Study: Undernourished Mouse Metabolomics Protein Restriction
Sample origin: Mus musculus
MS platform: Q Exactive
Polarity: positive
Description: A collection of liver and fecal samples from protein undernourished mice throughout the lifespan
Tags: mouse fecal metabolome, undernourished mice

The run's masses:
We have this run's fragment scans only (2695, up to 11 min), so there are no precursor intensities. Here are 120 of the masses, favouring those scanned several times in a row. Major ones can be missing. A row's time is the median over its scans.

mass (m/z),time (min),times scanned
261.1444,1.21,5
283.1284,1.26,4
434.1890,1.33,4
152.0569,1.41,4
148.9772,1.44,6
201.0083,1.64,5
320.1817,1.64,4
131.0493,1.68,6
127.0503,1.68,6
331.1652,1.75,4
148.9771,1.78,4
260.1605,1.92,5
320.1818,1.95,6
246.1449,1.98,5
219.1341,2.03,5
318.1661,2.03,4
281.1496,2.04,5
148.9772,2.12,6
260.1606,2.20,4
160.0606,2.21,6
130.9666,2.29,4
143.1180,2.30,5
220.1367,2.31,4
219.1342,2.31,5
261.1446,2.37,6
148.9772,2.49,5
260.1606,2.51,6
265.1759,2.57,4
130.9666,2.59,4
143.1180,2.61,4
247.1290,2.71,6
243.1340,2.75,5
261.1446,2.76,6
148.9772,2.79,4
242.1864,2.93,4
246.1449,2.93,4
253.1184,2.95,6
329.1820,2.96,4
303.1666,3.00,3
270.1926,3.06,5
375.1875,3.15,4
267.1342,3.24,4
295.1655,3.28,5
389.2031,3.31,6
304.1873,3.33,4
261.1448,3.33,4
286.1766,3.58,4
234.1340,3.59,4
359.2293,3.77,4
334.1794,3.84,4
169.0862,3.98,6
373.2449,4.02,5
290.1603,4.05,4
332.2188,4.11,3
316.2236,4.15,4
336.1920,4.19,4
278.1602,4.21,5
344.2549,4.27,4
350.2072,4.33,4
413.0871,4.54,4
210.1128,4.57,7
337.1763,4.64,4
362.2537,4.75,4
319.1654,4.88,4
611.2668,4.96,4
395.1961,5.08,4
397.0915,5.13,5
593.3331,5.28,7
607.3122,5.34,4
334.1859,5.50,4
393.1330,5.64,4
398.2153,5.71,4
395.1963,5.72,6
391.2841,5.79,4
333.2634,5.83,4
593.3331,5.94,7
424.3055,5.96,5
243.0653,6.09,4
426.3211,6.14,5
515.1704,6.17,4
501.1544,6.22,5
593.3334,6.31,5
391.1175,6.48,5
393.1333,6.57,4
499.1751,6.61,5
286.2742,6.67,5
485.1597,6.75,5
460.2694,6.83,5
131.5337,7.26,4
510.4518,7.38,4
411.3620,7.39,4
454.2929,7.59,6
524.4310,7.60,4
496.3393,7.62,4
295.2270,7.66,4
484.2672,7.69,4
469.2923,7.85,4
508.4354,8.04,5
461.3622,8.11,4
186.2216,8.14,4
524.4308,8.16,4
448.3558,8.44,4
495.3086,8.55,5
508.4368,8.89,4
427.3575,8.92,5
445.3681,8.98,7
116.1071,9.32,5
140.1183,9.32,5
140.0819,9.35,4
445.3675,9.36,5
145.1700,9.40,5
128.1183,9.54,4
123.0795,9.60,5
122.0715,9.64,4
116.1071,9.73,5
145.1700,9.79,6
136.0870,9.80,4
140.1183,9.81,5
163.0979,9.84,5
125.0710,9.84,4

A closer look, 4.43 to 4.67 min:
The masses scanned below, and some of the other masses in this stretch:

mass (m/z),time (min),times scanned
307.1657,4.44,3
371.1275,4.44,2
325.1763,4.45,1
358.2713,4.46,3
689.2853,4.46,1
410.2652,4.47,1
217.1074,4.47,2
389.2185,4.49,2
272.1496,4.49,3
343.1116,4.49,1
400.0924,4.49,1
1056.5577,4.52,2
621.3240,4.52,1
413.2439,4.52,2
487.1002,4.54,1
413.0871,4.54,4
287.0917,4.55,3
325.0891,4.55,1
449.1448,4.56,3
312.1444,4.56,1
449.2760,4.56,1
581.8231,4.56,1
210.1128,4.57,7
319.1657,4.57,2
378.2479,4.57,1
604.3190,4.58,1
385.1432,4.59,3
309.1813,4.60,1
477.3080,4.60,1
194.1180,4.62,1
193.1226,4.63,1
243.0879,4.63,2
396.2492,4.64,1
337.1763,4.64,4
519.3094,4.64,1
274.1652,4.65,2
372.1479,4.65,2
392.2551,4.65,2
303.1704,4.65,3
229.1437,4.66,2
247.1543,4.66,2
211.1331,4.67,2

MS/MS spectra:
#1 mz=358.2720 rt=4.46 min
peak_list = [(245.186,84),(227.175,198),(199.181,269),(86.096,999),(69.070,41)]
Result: Likely formula C18H35N3O4 ([M+H]+, ion C18H36N3O4+).
Peak formulas, by exact mass:
69.070 = C5H9+
86.096 = C5H12N+
199.181 = C11H23N2O+
227.175 = C12H23N2O2+
245.186 = C12H25N2O3+
Candidates for C18H35N3O4 [M+H]+, with the chance of each:
Leu-leu-leu, CC(C)CC(N)C(=O)NC(CC(C)C)C(=O)NC(CC(C)C)C(=O)O, p=0.15
Ile-Ile-Ile, CCC(C)C(N)C(=O)NC(C(=O)NC(C(=O)O)C(C)CC)C(C)CC, p=0.04
not listed, p=0.81

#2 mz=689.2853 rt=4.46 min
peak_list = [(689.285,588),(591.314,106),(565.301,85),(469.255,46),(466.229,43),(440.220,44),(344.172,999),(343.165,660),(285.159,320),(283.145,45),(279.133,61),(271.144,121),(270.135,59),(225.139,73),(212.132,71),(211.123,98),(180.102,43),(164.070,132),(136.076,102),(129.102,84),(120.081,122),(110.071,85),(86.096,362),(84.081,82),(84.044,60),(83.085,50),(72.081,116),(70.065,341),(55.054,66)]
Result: Fragments with one fitting formula: 136.076 C8H10NO+, 129.102 C6H13N2O+, 120.081 C8H10N+, 110.071 C5H8N3+, 86.096 C5H12N+, 84.081 C5H10N+, 84.044 C4H6NO+, 72.081 C4H10N+, 70.065 C4H8N+, 55.054 C4H7+. Commonly read as 86.096 (leucine or isoleucine immonium), 70.065 (proline immonium), though other structures fit.

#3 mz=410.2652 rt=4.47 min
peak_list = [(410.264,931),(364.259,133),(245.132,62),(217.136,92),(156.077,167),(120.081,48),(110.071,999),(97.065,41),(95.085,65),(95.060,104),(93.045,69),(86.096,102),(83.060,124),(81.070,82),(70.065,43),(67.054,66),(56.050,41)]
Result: Likely formula C21H35N3O5 ([M+H]+, ion C21H36N3O5+). Likely class: Carboxylic acids and derivatives.
Peak formulas, by exact mass:
56.050 = C3H6N+
67.054 = C5H7+
70.065 = C4H8N+
81.070 = C6H9+
83.060 = C4H7N2+
86.096 = C5H12N+
93.045 = C5H5N2+
95.060 = C5H7N2+
95.085 = C7H11+
97.065 = C6H9O+
110.071 = C5H8N3+
120.081 = C8H10N+
156.077 = C6H10N3O2+
364.259 = C20H34N3O3+ (loss of CH2O2)
410.264 = C21H36N3O5+ precursor
Candidates for C21H35N3O5 [M+H]+, with the chance of each:
O=C(O)CCCCCCCCCCCCCC(=O)NC(Cc1cnc[nH]1)C(=O)O (in silico), p=0.20
not listed, p=0.80

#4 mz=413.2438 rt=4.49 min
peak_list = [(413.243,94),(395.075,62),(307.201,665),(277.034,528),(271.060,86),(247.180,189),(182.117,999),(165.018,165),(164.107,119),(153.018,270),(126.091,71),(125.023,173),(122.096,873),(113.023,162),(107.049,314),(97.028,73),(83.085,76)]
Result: Tentative composition C24H33N2O4+.
Peak formulas, by exact mass:
83.085 = C6H11+
97.028 = C5H5O2+
107.049 = C7H7O+
113.023 = C5H5O3+
122.096 = C8H12N+
125.023 = C6H5O3+
126.091 = C7H12NO+
153.018 = C7H5O4+
164.107 = C10H14NO+
165.018 = C8H5O4+
182.117 = C10H16NO2+
247.180 = C15H23N2O+
307.201 = C17H27N2O3+
413.243 = C24H33N2O4+ precursor

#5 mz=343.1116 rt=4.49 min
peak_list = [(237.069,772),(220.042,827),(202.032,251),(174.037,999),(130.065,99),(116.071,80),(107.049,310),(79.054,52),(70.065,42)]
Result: Tentative composition C18H19N2O3S+.
Peak formulas, by exact mass:
70.065 = C4H8N+
79.054 = C6H7+
107.049 = C7H7O+
116.071 = C5H10NO2+
130.065 = C9H8N+
174.037 = C10H8NS+
202.032 = C11H8NOS+
220.042 = C11H10NO2S+
237.069 = C11H13N2O2S+

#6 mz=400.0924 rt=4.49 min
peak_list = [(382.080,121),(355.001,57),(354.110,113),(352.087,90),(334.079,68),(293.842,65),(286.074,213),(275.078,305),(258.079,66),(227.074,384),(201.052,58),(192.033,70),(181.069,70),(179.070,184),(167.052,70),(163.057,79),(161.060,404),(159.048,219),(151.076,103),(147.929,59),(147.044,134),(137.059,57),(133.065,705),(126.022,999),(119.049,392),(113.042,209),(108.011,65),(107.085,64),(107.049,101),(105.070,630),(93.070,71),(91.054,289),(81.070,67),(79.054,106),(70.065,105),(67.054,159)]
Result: Fragments with one fitting formula: 151.076 C9H11O2+, 107.085 C8H11+, 105.070 C8H9+, 93.070 C7H9+, 91.054 C7H7+, 81.070 C6H9+, 79.054 C6H7+, 70.065 C4H8N+, 67.054 C5H7+. Commonly read as 91.054 (benzyl or tropylium), though other structures fit.

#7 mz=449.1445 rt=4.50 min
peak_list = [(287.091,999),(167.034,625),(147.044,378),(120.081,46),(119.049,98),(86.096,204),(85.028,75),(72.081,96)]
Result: Losses from the precursor: C6H10O5 to 287.091. Fragments with one fitting formula: 86.096 C5H12N+, 85.028 C4H5O2+, 72.081 C4H10N+. Commonly read as 86.096 (leucine or isoleucine immonium), though other structures fit.

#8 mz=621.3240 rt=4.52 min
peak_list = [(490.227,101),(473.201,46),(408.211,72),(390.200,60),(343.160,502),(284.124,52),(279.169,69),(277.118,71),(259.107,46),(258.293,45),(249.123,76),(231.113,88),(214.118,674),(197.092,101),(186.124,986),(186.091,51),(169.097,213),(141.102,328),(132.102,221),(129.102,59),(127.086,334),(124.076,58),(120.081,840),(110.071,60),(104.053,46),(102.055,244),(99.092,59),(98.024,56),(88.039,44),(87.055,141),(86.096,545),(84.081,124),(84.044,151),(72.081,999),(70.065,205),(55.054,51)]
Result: Tentative composition C29H45N6O9+.
Peak formulas, by exact mass:
55.054 = C4H7+
70.065 = C4H8N+
72.081 = C4H10N+
84.044 = C4H6NO+
84.081 = C5H10N+
86.096 = C5H12N+
87.055 = C3H7N2O+
88.039 = C3H6NO2+
98.024 = C4H4NO2+
99.092 = C5H11N2+
102.055 = C4H8NO2+
110.071 = C5H8N3+
120.081 = C8H10N+
124.076 = C7H10NO+
127.086 = C6H11N2O+
129.102 = C6H13N2O+
132.102 = C6H14NO2+
141.102 = C7H13N2O+
169.097 = C8H13N2O2+
186.091 = C12H12NO+
186.124 = C8H16N3O2+
197.092 = C9H13N2O3+
214.118 = C9H16N3O3+
231.113 = C13H15N2O2+
249.123 = C13H17N2O3+
259.107 = C14H15N2O3+
277.118 = C14H17N2O4+
279.169 = C15H23N2O3+
284.124 = C12H18N3O5+
343.160 = C14H23N4O6+
490.227 = C23H32N5O7+
Candidates for C29H44N6O9 [M+H]+, with the chance of each:
CC(N)C(=O)NC(Cc1ccccc1)C(=O)NC(CCC(=O)O)C(=O)NC(C(=O)NC(C(=O)NCC(=O)O)C(C)C)C(C)C, p=0.07
CCC(C)C(NC(=O)C(NC(=O)C(N)CC(N)=O)C(C)C)C(=O)NC(CCC(=O)O)C(=O)NC(Cc1ccccc1)C(=O)O (in silico), p=0.05
not listed, p=0.88

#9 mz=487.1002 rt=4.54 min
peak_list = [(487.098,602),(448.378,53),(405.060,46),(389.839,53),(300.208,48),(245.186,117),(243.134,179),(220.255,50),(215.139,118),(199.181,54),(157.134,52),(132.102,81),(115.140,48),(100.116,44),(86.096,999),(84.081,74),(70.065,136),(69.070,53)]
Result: Tentative formulas, best first: C14H25N4O11P2+ 0.25. Fragments with one fitting formula: 157.134 C8H17N2O+, 132.102 C6H14NO2+, 86.096 C5H12N+, 84.081 C5H10N+, 70.065 C4H8N+, 69.070 C5H9+. Commonly read as 86.096 (leucine or isoleucine immonium), though other structures fit.

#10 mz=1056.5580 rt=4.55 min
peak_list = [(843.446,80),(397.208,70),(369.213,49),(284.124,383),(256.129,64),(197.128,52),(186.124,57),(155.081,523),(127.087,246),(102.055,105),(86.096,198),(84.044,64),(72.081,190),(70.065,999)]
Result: Tentative composition C46H78N11O17+.
Peak formulas, by exact mass:
70.065 = C4H8N+
72.081 = C4H10N+
84.044 = C4H6NO+
86.096 = C5H12N+
102.055 = C4H8NO2+
127.087 = C6H11N2O+
155.081 = C7H11N2O2+
186.124 = C8H16N3O2+
197.128 = C10H17N2O2+
284.124 = C12H18N3O5+

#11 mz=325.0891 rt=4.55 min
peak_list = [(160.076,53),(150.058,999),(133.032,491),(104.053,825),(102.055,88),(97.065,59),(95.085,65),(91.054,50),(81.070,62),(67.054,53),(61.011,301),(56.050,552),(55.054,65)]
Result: Likely formula C11H20N2O5S2 ([M+H]+, ion C11H21N2O5S2+). Likely class: Carboxylic acids and derivatives.
Peak formulas, by exact mass:
55.054 = C4H7+
56.050 = C3H6N+
61.011 = C2H5S+
67.054 = C5H7+
81.070 = C6H9+
91.054 = C7H7+
95.085 = C7H11+
97.065 = C6H9O+
102.055 = C4H8NO2+
104.053 = C4H10NS+
133.032 = C5H9O2S+
150.058 = C5H12NO2S+
160.076 = C10H10NO+

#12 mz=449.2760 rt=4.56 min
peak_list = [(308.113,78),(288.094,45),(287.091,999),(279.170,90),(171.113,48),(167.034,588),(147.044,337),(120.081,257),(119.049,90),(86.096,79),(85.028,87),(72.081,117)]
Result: Likely formula C23H36N4O5 ([M+H]+, ion C23H37N4O5+). Likely class: Polypeptides. A better scan would help confirm this.
Peak formulas, by exact mass:
72.081 = C4H10N+
85.028 = C4H5O2+
86.096 = C5H12N+
119.049 = C8H7O+
120.081 = C8H10N+
147.044 = C9H7O2+
167.034 = C8H7O4+
171.113 = C8H15N2O2+
279.170 = C15H23N2O3+

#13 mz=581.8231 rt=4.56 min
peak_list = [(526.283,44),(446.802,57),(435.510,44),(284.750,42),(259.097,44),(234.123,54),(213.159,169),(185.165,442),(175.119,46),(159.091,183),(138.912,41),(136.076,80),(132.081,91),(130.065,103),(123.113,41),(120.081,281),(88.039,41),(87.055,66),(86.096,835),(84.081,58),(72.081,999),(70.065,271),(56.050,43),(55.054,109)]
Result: Fragments with one fitting formula: 159.091 C10H11N2+, 136.076 C8H10NO+, 132.081 C9H10N+, 130.065 C9H8N+, 120.081 C8H10N+, 87.055 C3H7N2O+, 86.096 C5H12N+, 84.081 C5H10N+, 72.081 C4H10N+, 70.065 C4H8N+, 55.054 C4H7+. Commonly read as 159.091 (tryptophan immonium), 120.081 (phenylalanine immonium), 86.096 (leucine or isoleucine immonium), though other structures fit.

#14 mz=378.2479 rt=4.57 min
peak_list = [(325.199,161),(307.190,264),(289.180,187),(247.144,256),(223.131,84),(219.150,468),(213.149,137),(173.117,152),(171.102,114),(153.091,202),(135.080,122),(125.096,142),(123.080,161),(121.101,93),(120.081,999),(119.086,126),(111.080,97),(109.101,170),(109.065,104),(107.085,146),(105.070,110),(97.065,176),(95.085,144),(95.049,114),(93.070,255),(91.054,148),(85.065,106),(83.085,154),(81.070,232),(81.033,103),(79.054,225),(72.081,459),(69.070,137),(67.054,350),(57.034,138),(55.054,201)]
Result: Tentative composition C18H36NO7+. A better scan would help confirm this.
Peak formulas, by exact mass:
55.054 = C4H7+
57.034 = C3H5O+
67.054 = C5H7+
69.070 = C5H9+
79.054 = C6H7+
81.033 = C5H5O+
81.070 = C6H9+
83.085 = C6H11+
85.065 = C5H9O+
91.054 = C7H7+
93.070 = C7H9+
95.049 = C6H7O+
95.085 = C7H11+
97.065 = C6H9O+
105.070 = C8H9+
107.085 = C8H11+
109.065 = C7H9O+
109.101 = C8H13+
111.080 = C7H11O+
119.086 = C9H11+
121.101 = C9H13+
123.080 = C8H11O+
125.096 = C8H13O+
135.080 = C9H11O+
153.091 = C9H13O2+
171.102 = C9H15O3+
173.117 = C9H17O3+
213.149 = C12H21O3+
289.180 = C18H25O3+
307.190 = C18H27O4+
325.199 = C18H29O5+ (loss of 2 H2O + NH3)

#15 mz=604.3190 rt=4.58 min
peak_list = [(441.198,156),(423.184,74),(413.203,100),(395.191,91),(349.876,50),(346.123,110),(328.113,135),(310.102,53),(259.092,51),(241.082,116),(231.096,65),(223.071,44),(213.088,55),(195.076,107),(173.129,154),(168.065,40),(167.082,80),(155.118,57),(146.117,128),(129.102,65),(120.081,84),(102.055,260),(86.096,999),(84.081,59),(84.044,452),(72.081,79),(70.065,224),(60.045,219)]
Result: Fragments with one fitting formula: 173.129 C8H17N2O2+, 120.081 C8H10N+, 102.055 C4H8NO2+, 86.096 C5H12N+, 84.081 C5H10N+, 84.044 C4H6NO+, 72.081 C4H10N+, 70.065 C4H8N+, 60.045 C2H6NO+. Commonly read as 86.096 (leucine or isoleucine immonium), 84.044 (glutamate or glutamine fragment), 70.065 (proline immonium), though other structures fit.

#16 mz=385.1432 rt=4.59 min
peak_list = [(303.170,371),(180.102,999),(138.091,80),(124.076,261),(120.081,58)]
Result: Tentative formulas, best first: C17H25N2O6S+ 0.56. The first would be C17H24N2O6S as [M+H]+. If C17H25N2O6S+: peaks explained: 303.170 C17H23N2O3+, 180.102 C10H14NO2+, 138.091 C8H12NO+, 124.076 C7H10NO+, 120.081 C8H10N+.

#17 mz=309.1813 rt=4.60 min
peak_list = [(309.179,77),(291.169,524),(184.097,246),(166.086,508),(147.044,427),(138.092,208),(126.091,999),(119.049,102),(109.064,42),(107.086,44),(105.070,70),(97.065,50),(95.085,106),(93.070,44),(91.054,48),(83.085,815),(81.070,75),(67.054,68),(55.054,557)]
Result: Tentative composition C16H25N2O4+. The call may need more than this one scan.
Peak formulas, by exact mass:
55.054 = C4H7+
67.054 = C5H7+
81.070 = C6H9+
83.085 = C6H11+
91.054 = C7H7+
93.070 = C7H9+
95.085 = C7H11+
97.065 = C6H9O+
105.070 = C8H9+
107.086 = C8H11+
109.064 = C7H9O+
119.049 = C8H7O+
126.091 = C7H12NO+
138.092 = C8H12NO+
147.044 = C9H7O2+
166.086 = C9H12NO2+
184.097 = C9H14NO3+
291.169 = C16H23N2O3+ (loss of H2O)
309.179 = C16H25N2O4+ precursor

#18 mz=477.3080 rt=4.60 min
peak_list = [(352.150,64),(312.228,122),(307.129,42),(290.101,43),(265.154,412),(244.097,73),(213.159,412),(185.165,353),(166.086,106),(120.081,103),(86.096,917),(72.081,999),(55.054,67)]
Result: Likely formula C25H40N4O5 ([M+H]+, ion C25H41N4O5+). Likely class: Polypeptides.
Peak formulas, by exact mass:
55.054 = C4H7+
72.081 = C4H10N+
86.096 = C5H12N+
120.081 = C8H10N+
166.086 = C9H12NO2+
185.165 = C10H21N2O+
213.159 = C11H21N2O2+
244.097 = C14H14NO3+
265.154 = C14H21N2O3+
307.129 = C15H19N2O5+
312.228 = C16H30N3O3+
Candidates for C25H40N4O5 [M+H]+, with the chance of each:
CCC(C)C(N)C(=O)NC(C(=O)NC(C(=O)NC(Cc1ccccc1)C(=O)O)C(C)C)C(C)C (in silico), p=0.19
CC(C)CC(N)C(=O)NC(C(=O)NC(C(=O)NC(Cc1ccccc1)C(=O)O)C(C)C)C(C)C (in silico), p=0.03
not listed, p=0.78

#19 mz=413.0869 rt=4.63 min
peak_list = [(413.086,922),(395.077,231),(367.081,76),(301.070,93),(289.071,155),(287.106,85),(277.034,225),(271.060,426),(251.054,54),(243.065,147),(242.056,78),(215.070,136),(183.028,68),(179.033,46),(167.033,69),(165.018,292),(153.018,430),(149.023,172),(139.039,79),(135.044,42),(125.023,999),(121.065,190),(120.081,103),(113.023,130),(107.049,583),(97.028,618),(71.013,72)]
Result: Tentative formulas, best first: C21H17O9+ 0.88. If C21H17O9+: peaks explained: 395.077 C21H15O8+, 367.081 C20H15O7+, 301.070 C16H13O6+, 289.071 C15H13O6+, 277.034 C13H9O7+, 271.060 C15H11O5+, 251.054 C12H11O6+, 243.065 C14H11O4+, 215.070 C13H11O3+, 183.028 C8H7O5+, 179.033 C9H7O4+, 167.033 C8H7O4+, 165.018 C8H5O4+, 153.018 C7H5O4+, 149.023 C8H5O3+, 139.039 C7H7O3+, 135.044 C8H7O2+, 125.023 C6H5O3+, 121.065 C8H9O+, 113.023 C5H5O3+, 107.049 C7H7O+, 97.028 C5H5O2+, 71.013 C3H3O2+. Losses from the precursor: H2O to 395.077.

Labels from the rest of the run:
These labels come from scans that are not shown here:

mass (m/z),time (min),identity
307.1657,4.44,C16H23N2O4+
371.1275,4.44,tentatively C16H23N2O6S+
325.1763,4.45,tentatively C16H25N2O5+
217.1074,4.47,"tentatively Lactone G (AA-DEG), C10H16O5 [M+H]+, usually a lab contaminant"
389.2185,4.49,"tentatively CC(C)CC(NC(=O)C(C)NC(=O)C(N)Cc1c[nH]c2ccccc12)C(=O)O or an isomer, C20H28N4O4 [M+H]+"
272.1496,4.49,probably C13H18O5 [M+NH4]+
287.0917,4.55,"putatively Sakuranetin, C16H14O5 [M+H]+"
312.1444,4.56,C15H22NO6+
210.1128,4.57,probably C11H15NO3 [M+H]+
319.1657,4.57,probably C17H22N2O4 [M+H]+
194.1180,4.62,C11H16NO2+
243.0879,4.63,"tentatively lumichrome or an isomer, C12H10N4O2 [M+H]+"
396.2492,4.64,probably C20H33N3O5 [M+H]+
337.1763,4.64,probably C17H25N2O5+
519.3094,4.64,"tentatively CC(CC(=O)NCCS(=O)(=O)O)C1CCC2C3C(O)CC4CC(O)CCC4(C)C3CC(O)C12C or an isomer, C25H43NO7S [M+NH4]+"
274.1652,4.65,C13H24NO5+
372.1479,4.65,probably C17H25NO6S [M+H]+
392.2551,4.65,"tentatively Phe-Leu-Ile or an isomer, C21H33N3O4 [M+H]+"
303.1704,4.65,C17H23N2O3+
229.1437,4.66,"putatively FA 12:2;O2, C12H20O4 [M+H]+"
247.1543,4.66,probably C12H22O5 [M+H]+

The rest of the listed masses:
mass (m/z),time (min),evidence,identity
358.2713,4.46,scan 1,probably C18H35N3O4 [M+H]+
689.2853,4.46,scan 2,unlabelled
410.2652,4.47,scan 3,probably C21H35N3O5 [M+H]+
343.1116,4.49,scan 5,tentatively C18H19N2O3S+
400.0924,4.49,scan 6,unlabelled
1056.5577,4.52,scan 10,tentatively C46H78N11O17+
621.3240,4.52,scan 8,tentatively C29H45N6O9+
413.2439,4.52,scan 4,tentatively C24H33N2O4+
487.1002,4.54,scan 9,unlabelled
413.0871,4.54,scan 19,unlabelled
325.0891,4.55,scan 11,probably C11H20N2O5S2 [M+H]+
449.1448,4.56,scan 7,unlabelled
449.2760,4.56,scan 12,probably C23H36N4O5 [M+H]+
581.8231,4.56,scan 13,unlabelled
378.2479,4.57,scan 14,tentatively C18H36NO7+
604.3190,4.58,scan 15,unlabelled
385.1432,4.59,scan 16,unlabelled
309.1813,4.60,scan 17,tentatively C16H25N2O4+
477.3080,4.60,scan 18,probably C25H40N4O5 [M+H]+
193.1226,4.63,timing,probably [M+H-2H2O]+ of the molecule that gives 229.1437 (putatively FA 12:2;O2)
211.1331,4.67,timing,probably [M+H-H2O]+ of the molecule that gives 229.1437 (putatively FA 12:2;O2)

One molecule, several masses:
- At 4.66 min, 3 masses probably come from one molecule, putatively FA 12:2;O2 (C12H20O4): 229.1437 [M+H]+, 211.1331 [M+H-H2O]+ and 193.1226 [M+H-2H2O]+.